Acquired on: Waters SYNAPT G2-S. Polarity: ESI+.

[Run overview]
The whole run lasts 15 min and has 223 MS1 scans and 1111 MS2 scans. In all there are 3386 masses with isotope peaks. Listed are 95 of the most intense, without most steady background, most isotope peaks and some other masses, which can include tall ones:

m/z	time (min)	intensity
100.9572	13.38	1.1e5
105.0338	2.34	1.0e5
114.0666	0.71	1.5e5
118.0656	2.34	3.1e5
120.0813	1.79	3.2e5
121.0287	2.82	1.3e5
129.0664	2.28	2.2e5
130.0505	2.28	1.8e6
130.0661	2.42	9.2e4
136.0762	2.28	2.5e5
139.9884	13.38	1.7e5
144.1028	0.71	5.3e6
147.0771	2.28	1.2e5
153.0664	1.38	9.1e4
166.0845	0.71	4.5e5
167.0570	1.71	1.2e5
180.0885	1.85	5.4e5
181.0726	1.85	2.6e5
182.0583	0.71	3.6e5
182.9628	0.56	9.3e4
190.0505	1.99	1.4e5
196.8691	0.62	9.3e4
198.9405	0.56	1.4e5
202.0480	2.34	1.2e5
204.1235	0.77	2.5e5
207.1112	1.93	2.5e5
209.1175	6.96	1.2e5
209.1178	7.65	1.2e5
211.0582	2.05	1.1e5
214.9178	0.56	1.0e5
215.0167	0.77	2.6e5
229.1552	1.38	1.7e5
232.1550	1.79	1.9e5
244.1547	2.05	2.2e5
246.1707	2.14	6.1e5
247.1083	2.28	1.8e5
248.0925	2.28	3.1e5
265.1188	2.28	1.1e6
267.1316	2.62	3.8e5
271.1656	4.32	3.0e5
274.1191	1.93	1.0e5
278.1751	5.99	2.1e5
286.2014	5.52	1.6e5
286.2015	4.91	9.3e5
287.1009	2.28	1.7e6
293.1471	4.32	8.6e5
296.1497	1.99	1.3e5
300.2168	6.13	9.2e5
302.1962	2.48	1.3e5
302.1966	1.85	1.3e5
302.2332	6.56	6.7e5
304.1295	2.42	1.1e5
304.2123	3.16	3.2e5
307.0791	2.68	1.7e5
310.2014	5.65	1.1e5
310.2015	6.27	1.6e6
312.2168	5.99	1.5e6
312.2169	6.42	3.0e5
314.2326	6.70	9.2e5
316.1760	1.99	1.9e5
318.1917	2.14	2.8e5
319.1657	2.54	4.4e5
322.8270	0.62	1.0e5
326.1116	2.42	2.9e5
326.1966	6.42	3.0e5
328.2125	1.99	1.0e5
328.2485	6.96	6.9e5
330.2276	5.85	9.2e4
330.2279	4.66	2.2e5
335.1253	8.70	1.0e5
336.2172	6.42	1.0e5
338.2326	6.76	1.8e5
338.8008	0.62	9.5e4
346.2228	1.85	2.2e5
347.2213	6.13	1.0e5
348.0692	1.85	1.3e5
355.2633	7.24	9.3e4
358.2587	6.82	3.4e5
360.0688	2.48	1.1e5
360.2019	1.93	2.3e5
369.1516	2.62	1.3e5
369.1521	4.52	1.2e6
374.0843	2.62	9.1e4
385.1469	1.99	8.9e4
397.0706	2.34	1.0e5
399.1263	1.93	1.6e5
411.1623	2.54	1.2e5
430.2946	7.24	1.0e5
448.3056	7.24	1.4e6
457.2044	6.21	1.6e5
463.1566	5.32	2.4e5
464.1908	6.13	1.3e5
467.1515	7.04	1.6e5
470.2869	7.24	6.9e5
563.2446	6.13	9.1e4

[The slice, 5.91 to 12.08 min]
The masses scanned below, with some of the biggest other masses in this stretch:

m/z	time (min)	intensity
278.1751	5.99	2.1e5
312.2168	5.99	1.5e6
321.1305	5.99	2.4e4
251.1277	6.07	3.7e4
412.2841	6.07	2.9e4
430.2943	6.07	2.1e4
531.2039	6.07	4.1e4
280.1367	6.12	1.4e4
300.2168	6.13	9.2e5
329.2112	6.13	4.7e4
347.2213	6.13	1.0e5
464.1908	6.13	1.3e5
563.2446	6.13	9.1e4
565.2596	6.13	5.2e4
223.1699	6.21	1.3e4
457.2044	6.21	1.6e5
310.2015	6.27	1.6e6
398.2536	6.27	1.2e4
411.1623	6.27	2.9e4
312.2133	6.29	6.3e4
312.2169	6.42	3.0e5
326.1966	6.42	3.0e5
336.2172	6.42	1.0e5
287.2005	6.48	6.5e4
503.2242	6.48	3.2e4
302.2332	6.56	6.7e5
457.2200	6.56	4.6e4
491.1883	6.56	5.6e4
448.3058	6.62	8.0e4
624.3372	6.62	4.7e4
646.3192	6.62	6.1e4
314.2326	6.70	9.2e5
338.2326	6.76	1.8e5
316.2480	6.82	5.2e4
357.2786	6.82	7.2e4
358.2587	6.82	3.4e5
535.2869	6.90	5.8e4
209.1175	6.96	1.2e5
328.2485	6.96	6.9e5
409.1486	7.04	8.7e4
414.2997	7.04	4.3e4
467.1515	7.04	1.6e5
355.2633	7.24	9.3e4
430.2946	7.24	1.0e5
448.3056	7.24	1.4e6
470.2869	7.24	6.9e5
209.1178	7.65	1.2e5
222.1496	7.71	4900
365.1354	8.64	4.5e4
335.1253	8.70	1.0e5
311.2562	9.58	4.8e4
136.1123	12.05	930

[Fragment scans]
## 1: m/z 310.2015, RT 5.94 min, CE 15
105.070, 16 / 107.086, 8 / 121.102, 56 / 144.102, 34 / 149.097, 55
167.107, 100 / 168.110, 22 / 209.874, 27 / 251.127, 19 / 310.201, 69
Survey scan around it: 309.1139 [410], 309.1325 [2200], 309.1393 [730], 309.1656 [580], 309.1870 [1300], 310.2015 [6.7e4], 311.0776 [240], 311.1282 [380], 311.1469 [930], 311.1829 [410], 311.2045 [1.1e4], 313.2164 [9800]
Ion formula C17H28NO4+; adduct and structure open.
Annotated peaks: 105.070: C8H9+; 107.086: C8H11+; 121.102: C9H13+ loss of C8H15NO4; 144.102: C7H14NO2+ loss of C10H14O2; 149.097: C10H13O+ loss of C7H15NO3; 167.107: C10H15O2+ loss of C7H13NO2; 251.127: C14H19O4+ loss of C3H9N; 310.201: precursor

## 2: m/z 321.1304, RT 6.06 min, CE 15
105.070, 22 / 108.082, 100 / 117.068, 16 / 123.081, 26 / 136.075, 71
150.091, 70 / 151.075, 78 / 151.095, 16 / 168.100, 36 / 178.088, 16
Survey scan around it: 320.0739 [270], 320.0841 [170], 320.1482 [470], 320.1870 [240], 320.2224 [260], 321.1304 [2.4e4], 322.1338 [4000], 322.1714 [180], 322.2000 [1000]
Tentative composition C15H22NaO6+. This ion alone may not settle the call. Much of the strong signal is not assigned to this ion.

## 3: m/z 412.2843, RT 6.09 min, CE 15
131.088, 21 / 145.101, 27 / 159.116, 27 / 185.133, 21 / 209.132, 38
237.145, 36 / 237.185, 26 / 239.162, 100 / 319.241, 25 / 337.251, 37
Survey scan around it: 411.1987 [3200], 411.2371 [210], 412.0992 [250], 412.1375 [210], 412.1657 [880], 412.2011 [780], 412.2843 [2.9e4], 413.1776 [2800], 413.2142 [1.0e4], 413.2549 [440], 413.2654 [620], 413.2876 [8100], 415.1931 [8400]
Neutral losses: C2H5NO2 to 337.251. Small ions: 145.101 C11H13+. No formula scored well. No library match.

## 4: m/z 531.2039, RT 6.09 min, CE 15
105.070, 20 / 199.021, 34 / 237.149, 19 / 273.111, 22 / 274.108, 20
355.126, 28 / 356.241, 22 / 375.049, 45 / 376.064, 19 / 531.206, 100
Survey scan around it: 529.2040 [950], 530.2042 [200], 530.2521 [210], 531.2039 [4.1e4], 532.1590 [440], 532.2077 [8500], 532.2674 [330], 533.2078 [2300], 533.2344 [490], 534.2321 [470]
Tentative composition C22H36NaO13+.
Annotated peaks: 105.070: C8H9+; 199.021: C6H8NaO6+; 237.149: C14H21O3+; 355.126: C13H23O11+ loss of C9H13NaO2; 531.206: precursor

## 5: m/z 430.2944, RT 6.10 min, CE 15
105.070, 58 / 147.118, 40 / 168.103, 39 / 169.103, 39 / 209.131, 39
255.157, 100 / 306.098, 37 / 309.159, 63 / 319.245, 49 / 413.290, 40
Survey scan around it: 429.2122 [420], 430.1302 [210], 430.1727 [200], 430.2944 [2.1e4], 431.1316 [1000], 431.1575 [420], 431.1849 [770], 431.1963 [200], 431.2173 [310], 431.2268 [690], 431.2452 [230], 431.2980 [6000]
Small ions: 147.118 C11H15+, 105.070 C8H9+. No formula scored well. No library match.

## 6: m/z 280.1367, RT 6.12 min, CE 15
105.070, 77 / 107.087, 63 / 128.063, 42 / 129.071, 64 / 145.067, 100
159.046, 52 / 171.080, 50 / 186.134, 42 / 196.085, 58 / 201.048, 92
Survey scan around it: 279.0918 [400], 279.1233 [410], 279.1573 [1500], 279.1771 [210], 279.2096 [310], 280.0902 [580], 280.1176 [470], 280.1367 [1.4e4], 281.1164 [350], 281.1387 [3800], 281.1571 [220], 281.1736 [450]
Ion formula C15H22NO2S+; adduct and structure open. This scan alone may not settle the call. Much of the strong signal is not assigned to this ion.

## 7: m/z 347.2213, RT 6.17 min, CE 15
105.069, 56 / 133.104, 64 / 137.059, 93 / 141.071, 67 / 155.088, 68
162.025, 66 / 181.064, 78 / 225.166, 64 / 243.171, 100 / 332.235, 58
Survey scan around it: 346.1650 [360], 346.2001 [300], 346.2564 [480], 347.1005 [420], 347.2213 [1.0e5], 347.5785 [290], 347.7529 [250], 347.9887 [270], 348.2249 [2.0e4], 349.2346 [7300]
Tentative composition C21H31O4+. Much of the strong signal is not assigned to this ion.

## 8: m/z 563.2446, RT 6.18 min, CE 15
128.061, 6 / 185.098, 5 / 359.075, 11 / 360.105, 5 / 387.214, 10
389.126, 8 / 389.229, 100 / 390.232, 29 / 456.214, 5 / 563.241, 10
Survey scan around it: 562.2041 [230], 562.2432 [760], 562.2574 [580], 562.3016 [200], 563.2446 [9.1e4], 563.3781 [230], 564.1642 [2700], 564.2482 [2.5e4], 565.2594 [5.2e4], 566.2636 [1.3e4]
Likely formula C27H40O11 ([M+Na]+, ion C27H40NaO11+). This scan alone may not settle the call.
Annotated peaks: 359.075: C16H16NaO8+; 387.214: C21H32NaO5+ loss of C6H8O6; 389.229: C21H34NaO5+ loss of C6H6O6; 563.241: precursor
Ranked candidates for C27H40O11 [M+Na]+: Tetrahydroaldosterone-3-glucuronide, CC12CCC(OC3OC(C(=O)O)C(O)C(O)C3O)CC1CCC1C2C2CC3(C(O)O2)C(C(=O)CO)CCC13, p=0.15; CC12CCC(O)CC1CCC1C2C(=O)CC2(C)C1CCC2(O)C(=O)COC1OC(C(=O)O)C(O)C(O)C1O, p=0.11; something else, p=0.74

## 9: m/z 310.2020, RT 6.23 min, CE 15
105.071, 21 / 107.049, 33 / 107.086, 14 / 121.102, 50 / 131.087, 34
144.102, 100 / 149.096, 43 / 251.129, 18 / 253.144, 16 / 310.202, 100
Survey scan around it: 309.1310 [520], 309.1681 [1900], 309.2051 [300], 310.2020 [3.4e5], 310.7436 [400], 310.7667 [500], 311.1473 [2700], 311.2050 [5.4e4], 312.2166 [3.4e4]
A weak lead: CAR 10:3, C17H27NO4, [M+H]+.
Annotated peaks: 105.071: C8H9+; 107.049: C7H7O+; 107.086: C8H11+; 121.102: C9H13+ loss of C8H15NO4; 131.087: C10H11+ loss of C7H17NO4; 144.102: C7H14NO2+ loss of C10H14O2; 149.096: C10H13O+ loss of C7H15NO3; 251.129: C14H19O4+ loss of C3H9N; 253.144: C14H21O4+ loss of C3H7N; 310.202: precursor

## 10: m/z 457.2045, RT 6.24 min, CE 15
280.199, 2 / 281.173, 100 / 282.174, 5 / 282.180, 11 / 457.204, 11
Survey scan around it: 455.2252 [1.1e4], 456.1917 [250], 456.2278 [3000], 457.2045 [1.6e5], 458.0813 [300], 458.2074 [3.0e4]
Likely metal adduct ion.

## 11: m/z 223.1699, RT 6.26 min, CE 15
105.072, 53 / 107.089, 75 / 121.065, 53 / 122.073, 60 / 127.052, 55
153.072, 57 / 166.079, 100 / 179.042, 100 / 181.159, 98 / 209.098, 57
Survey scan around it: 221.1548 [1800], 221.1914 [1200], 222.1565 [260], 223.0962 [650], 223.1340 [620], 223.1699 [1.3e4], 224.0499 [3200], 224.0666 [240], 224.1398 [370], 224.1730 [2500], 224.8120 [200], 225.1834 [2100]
Tentative composition C14H23O2+. Much of the strong signal is not assigned to this ion.

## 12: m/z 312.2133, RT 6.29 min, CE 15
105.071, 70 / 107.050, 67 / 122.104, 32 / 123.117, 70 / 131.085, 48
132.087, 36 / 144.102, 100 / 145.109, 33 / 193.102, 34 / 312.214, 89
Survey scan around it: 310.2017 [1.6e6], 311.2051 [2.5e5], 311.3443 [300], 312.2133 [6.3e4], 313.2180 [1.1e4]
Small ions: 123.117 C9H15+, 107.050 C7H7O+, 105.071 C8H9+. No formula scored well. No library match.

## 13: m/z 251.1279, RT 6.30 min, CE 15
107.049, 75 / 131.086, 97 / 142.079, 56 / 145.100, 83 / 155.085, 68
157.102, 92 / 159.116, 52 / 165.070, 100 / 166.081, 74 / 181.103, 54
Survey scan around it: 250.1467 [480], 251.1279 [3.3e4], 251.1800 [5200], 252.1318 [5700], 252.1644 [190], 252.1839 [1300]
Likely formula C14H18O4 ([M+H]+, ion C14H19O4+).

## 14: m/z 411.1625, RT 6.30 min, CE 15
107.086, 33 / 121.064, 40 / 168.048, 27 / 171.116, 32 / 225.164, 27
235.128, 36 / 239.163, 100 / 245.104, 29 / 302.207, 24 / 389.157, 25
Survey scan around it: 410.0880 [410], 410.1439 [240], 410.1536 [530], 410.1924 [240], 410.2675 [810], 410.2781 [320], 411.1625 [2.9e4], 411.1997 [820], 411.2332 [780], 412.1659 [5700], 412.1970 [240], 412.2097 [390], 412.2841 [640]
Neutral losses: C6H8O6 to 235.128. Small ions: 107.086 C8H11+. No formula scored well. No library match.

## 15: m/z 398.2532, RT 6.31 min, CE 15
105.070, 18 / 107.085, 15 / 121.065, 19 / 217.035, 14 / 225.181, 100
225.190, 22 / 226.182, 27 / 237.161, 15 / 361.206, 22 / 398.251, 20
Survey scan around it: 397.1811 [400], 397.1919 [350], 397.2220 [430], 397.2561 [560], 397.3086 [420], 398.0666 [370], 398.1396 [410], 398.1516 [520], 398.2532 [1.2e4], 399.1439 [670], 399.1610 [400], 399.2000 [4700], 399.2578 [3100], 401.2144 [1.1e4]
Small ions: 107.085 C8H11+, 105.070 C8H9+. No formula scored well. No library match.

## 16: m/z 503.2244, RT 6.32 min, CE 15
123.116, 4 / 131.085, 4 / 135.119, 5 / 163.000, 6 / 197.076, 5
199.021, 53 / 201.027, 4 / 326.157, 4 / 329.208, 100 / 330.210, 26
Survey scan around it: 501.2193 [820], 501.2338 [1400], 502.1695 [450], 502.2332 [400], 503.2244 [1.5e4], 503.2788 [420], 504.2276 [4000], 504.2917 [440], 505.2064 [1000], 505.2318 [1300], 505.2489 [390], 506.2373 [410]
Tentative composition C25H36NaO9+.
Annotated peaks: 131.085: C10H11+; 163.000: C6H4NaO4+; 199.021: C6H8NaO6+; 329.208: C19H30NaO3+ loss of C6H6O6

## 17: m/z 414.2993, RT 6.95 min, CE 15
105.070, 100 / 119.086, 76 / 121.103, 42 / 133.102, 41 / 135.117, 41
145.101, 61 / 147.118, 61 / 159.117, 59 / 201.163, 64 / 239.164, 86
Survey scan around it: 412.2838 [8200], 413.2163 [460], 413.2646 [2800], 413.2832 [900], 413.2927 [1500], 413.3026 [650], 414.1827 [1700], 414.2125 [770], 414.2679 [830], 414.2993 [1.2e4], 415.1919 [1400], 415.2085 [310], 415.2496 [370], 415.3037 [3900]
Ion formula C26H40NO3+; adduct and structure open.
Annotated peaks: 105.070: C8H9+; 119.086: C9H11+; 133.102: C10H13+; 135.117: C10H15+; 145.101: C11H13+; 147.118: C11H15+; 159.117: C12H15+; 201.163: C15H21+; 239.164: C14H23O3+ loss of C12H17N

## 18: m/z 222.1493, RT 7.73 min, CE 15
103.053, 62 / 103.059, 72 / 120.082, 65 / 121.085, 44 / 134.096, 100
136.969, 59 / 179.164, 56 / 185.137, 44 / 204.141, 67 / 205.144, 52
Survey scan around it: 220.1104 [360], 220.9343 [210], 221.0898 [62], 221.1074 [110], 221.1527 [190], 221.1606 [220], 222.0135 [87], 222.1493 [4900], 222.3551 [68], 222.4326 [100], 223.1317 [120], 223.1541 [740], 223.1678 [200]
Tentative composition C13H20NO2+.

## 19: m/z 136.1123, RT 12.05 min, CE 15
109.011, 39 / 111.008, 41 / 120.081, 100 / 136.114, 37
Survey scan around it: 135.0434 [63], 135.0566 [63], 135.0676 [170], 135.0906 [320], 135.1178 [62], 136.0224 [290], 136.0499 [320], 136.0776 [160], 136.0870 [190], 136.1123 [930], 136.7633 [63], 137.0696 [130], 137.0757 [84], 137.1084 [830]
Ion formula C9H14N+; adduct and structure open.
Annotated peaks: 120.081: C8H10N+ loss of CH4; 136.114: precursor

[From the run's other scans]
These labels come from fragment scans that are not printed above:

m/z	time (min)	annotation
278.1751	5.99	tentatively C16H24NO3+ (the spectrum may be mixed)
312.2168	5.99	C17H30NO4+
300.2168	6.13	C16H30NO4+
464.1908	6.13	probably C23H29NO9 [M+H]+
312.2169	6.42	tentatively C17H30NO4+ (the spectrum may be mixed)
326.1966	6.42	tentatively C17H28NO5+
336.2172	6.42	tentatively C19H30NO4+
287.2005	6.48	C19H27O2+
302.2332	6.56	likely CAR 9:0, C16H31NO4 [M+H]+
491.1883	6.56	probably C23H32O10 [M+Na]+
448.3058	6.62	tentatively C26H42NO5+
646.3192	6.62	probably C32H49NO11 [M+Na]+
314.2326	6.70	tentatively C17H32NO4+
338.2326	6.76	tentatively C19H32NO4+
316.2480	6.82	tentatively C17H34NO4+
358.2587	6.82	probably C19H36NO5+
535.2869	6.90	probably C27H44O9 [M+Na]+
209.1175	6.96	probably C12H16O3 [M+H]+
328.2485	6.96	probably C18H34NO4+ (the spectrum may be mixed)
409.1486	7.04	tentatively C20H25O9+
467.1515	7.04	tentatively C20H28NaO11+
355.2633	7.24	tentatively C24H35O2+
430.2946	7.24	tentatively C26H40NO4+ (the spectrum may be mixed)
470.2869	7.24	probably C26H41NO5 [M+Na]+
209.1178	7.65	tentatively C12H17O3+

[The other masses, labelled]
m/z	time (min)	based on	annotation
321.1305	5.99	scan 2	tentatively C15H22NaO6+ (the spectrum may be mixed)
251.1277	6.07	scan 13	probably C14H18O4 [M+H]+
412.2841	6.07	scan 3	unassigned
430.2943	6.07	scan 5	unassigned
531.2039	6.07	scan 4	tentatively C22H36NaO13+
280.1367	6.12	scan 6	probably C15H22NO2S+ (the spectrum may be mixed)
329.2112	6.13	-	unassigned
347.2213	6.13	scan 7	tentatively C21H31O4+ (the spectrum may be mixed)
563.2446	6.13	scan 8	probably C27H40O11 [M+Na]+
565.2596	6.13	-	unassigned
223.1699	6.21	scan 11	tentatively C14H23O2+ (the spectrum may be mixed)
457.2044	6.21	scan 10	probably a metal adduct ion
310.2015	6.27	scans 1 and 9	tentatively CAR 10:3, C17H27NO4 [M+H]+
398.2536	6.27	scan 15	unassigned
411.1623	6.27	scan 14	unassigned
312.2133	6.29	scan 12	unassigned
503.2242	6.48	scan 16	tentatively C25H36NaO9+
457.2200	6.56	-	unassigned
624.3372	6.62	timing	probably [M+H]+ of the molecule that gives 646.3192 (C32H49NO11)
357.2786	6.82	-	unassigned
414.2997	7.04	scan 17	C26H40NO3+
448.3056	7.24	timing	probably [M+H]+ of the molecule that gives 470.2869 (C26H41NO5)
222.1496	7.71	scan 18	tentatively C13H20NO2+
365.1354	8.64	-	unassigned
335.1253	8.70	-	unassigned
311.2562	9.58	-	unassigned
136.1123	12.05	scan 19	C9H14N+

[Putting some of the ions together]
- At 6.62 min, 2 masses probably come from one molecule, C32H49NO11: 646.3192 [M+Na]+ and 624.3372 [M+H]+.
- At 7.24 min, 2 masses probably come from one molecule, C26H41NO5: 470.2869 [M+Na]+ and 448.3056 [M+H]+.